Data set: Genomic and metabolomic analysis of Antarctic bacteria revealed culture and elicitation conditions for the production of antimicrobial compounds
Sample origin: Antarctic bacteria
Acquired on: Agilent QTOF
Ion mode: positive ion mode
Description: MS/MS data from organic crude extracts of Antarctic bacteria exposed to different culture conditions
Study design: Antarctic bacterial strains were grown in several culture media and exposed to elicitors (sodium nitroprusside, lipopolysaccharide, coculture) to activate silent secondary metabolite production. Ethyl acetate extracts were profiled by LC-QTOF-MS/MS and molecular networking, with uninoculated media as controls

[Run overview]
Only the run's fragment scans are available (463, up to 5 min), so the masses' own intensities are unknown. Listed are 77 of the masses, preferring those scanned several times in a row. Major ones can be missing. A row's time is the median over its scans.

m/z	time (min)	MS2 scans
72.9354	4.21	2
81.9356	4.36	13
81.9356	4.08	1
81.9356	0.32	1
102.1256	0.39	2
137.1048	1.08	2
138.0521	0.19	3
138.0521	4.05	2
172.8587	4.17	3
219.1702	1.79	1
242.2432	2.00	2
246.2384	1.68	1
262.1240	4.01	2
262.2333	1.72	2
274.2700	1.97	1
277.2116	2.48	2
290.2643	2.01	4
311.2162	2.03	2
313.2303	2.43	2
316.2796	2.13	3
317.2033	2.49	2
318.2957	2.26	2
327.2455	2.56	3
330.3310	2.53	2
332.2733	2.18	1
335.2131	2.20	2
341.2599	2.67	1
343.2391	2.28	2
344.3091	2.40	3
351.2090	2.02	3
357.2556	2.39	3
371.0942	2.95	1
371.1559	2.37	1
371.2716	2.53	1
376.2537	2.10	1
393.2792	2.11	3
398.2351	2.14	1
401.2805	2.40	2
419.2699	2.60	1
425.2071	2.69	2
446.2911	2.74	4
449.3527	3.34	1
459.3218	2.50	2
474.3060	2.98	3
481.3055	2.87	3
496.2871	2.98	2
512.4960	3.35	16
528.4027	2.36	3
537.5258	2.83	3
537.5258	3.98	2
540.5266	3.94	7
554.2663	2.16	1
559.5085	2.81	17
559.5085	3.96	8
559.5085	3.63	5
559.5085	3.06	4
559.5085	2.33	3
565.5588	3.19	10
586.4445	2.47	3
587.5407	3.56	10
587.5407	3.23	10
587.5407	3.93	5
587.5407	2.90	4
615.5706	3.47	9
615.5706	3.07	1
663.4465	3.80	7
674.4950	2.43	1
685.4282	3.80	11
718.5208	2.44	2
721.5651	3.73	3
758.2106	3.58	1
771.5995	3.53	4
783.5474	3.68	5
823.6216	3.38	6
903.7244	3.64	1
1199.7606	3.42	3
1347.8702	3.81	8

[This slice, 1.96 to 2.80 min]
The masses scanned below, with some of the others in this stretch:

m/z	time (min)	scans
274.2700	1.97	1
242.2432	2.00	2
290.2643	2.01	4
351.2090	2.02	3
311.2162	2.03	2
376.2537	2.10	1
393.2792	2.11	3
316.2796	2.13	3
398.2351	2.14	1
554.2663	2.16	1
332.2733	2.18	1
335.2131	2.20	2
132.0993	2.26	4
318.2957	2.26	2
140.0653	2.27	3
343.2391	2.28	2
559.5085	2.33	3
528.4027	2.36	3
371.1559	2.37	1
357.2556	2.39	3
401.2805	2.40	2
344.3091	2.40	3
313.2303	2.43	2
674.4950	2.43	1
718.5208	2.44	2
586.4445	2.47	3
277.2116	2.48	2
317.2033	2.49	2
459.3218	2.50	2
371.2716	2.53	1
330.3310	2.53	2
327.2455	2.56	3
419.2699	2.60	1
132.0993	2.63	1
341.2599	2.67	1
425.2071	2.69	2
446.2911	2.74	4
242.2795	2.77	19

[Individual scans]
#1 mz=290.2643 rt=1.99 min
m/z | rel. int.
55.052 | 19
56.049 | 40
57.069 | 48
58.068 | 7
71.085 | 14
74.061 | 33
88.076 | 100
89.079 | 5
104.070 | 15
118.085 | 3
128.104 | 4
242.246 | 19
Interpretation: Fragments: 88.076 C4H10NO+, 57.069 C4H9+, 56.049 C3H6N+. Tentatively N,N-bis(2-hydroxyethyl)dodecan-1-amine oxide, CCCCCCCCCCCC[N+]([O-])(CCO)CCO or a related isomer (C16H35NO3, [M+H]+).

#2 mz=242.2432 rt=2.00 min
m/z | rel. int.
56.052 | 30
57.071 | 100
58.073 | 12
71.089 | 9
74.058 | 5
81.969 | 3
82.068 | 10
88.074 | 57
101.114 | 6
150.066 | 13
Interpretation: No formula scored well. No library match.

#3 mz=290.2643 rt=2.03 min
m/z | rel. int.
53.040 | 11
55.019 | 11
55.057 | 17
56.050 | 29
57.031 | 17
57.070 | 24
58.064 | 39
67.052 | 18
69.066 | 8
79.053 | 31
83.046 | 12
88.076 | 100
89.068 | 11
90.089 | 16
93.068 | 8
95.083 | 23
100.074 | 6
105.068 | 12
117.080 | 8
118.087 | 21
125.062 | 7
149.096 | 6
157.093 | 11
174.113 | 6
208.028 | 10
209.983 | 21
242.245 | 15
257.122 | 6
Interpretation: Small ions: 88.076 C4H10NO+, 58.064 C3H8N+, 57.070 C4H9+, 56.050 C3H6N+, 55.019 C3H3O+. No formula scored well. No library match.

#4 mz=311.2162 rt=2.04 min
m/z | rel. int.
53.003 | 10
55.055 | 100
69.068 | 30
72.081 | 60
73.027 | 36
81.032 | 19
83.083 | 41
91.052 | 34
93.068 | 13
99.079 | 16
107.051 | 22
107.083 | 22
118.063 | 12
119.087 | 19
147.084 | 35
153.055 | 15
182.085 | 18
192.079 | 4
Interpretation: Small ions: 73.027 C3H5O2+, 72.081 C4H10N+, 55.055 C4H7+. No formula scored well. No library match.

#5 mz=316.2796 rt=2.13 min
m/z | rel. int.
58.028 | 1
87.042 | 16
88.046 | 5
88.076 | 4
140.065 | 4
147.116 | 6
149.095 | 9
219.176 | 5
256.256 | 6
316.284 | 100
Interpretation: Small ions: 88.076 C4H10NO+, 87.042 C4H7O2+. No formula scored well. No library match.

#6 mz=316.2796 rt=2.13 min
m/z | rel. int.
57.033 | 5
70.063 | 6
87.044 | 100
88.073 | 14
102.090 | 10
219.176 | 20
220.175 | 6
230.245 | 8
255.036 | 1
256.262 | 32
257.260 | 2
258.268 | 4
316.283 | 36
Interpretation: Fragments: 256.262 C16H34NO+, 87.044 C4H7O2+. Tentative composition C18H38NO3+.

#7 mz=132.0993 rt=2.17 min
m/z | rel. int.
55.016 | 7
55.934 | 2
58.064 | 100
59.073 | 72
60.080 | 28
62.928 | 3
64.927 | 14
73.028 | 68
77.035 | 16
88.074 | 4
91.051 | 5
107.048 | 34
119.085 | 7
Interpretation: Small ions: 60.080 C3H10N+, 58.064 C3H8N+. No formula scored well. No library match.

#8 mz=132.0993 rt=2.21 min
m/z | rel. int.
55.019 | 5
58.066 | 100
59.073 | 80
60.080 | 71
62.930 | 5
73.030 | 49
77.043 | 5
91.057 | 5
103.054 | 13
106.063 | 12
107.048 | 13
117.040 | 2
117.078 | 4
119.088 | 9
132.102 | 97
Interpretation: Small ions: 60.080 C3H10N+, 58.066 C3H8N+. No formula scored well. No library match.

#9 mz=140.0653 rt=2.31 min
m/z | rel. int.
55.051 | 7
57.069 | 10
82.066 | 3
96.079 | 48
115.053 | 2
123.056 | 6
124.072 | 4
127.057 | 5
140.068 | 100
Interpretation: Small ions: 57.069 C4H9+. No formula scored well. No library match.

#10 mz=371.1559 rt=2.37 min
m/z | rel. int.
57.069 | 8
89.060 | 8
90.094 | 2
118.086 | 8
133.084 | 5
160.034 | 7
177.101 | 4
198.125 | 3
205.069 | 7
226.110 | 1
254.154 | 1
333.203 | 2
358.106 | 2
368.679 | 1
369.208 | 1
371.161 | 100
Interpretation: Small ions: 118.086 C5H12NO2+, 89.060 C4H9O2+, 57.069 C4H9+. Often a marker: 89.060 (polyethylene glycol unit); isomers are possible. No formula scored well. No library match.

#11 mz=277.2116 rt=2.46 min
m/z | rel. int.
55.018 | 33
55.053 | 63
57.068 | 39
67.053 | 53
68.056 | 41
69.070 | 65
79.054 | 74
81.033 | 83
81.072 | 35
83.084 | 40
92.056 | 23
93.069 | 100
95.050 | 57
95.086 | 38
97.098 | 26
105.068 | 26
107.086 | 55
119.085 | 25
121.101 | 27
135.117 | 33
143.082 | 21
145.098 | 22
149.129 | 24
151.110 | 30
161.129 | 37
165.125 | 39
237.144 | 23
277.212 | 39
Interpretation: Small ions: 83.084 C6H11+, 69.070 C5H9+, 57.068 C4H9+, 55.053 C4H7+, 55.018 C3H3O+. Formula candidates: C13H29N2O4+ 0.09. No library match. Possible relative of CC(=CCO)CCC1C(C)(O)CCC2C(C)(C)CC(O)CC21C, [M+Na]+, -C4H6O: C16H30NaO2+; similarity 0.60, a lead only.

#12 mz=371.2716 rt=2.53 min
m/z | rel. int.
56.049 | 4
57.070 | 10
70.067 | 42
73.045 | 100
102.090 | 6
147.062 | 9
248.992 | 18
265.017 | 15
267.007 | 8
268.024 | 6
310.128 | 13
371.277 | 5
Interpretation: Tentative composition C19H40NaO5+. This ion alone may not settle the call. Much of the strong signal is not assigned to this ion.

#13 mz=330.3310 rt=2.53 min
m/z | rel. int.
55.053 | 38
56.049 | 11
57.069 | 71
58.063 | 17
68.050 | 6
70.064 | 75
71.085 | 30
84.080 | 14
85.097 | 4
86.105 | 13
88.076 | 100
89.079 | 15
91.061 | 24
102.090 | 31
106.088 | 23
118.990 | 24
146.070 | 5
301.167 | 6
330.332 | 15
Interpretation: Tentatively 2-[hexadecyl(2-hydroxyethyl)amino]ethanol, CCCCCCCCCCCCCCCCN(CCO)CCO or a related isomer (C20H43NO2, [M+H]+).

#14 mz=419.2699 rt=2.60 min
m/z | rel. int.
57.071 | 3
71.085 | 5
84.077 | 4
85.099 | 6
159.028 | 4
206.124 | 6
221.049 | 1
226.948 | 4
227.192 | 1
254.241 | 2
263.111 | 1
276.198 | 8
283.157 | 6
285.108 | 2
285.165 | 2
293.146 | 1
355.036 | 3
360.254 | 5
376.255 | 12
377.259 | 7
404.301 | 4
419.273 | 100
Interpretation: Neutral losses: C2H2O to 377.259. Small ions: 71.085 C5H11+, 57.071 C4H9+. No formula scored well. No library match.

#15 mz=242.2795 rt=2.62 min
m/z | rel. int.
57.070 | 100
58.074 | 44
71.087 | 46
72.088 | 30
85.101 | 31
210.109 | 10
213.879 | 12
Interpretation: No formula scored well. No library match.

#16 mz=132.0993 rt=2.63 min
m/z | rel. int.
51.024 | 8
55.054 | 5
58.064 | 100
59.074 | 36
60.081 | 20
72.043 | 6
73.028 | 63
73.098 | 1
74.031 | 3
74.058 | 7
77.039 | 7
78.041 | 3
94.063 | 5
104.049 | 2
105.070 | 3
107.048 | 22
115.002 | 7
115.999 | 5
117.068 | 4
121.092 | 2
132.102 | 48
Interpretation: Small ions: 74.058 C3H8NO+, 72.043 C3H6NO+, 60.081 C3H10N+, 58.064 C3H8N+. No formula scored well. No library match.

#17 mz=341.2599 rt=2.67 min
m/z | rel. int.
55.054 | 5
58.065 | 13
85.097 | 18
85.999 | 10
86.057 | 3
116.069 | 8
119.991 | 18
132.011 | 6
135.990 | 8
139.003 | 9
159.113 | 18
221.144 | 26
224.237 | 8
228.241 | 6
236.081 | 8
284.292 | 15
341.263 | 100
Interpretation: Small ions: 116.069 C5H10NO2+, 58.065 C3H8N+, 55.054 C4H7+. No formula scored well. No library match.

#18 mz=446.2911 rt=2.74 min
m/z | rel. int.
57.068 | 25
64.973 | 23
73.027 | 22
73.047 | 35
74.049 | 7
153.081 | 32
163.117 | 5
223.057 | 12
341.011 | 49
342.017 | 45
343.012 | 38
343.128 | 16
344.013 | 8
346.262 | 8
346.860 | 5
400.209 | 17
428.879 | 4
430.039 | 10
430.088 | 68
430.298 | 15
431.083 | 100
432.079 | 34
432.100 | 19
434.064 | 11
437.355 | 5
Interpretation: Small ions: 73.027 C3H5O2+, 57.068 C4H9+. No formula scored well. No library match.

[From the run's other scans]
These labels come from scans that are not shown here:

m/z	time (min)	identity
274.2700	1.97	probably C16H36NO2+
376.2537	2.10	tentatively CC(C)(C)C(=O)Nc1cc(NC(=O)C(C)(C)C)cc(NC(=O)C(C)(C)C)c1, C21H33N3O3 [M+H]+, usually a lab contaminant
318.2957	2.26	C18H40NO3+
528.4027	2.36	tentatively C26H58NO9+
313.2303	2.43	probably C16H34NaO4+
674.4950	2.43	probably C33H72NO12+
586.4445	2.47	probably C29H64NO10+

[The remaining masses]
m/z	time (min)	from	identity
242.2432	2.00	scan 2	unknown
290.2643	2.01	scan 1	tentatively N,N-bis(2-hydroxyethyl)dodecan-1-amine oxide or an isomer, C16H35NO3 [M+H]+, usually a lab contaminant
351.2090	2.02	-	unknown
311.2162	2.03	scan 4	unknown
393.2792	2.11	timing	probably [M+NH4]+ of the molecule that gives 376.2537 (C21H33N3O3), usually a lab contaminant
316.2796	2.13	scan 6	tentatively C18H38NO3+
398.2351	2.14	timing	probably [M+Na]+ of the molecule that gives 376.2537 (C21H33N3O3), usually a lab contaminant
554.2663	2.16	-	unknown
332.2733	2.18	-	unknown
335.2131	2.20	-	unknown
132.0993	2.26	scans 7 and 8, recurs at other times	unknown (perhaps background, or a peak's tail)
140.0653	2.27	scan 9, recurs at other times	unknown (perhaps background, or a peak's tail)
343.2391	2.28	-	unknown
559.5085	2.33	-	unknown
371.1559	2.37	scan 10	unknown
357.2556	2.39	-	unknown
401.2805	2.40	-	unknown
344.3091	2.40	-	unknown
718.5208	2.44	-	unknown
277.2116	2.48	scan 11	unknown
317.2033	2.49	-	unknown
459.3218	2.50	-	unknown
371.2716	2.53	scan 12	tentatively C19H40NaO5+ (the spectrum may be mixed)
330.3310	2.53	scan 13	tentatively 2-[hexadecyl(2-hydroxyethyl)amino]ethanol or an isomer, C20H43NO2 [M+H]+, usually a lab contaminant
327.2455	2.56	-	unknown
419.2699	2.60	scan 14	unknown
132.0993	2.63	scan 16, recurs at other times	unknown (perhaps background, or a peak's tail)
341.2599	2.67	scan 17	unknown
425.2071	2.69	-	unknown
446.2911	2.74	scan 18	unknown
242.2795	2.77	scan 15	unknown

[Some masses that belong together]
- At 2.10 min, 3 masses probably come from one molecule, tentatively CC(C)(C)C(=O)Nc1cc(NC(=O)C(C)(C)C)cc(NC(=O)C(C)(C)C)c1 (C21H33N3O3), usually a lab contaminant: 376.2537 [M+H]+, 398.2351 [M+Na]+ and 393.2792 [M+NH4]+.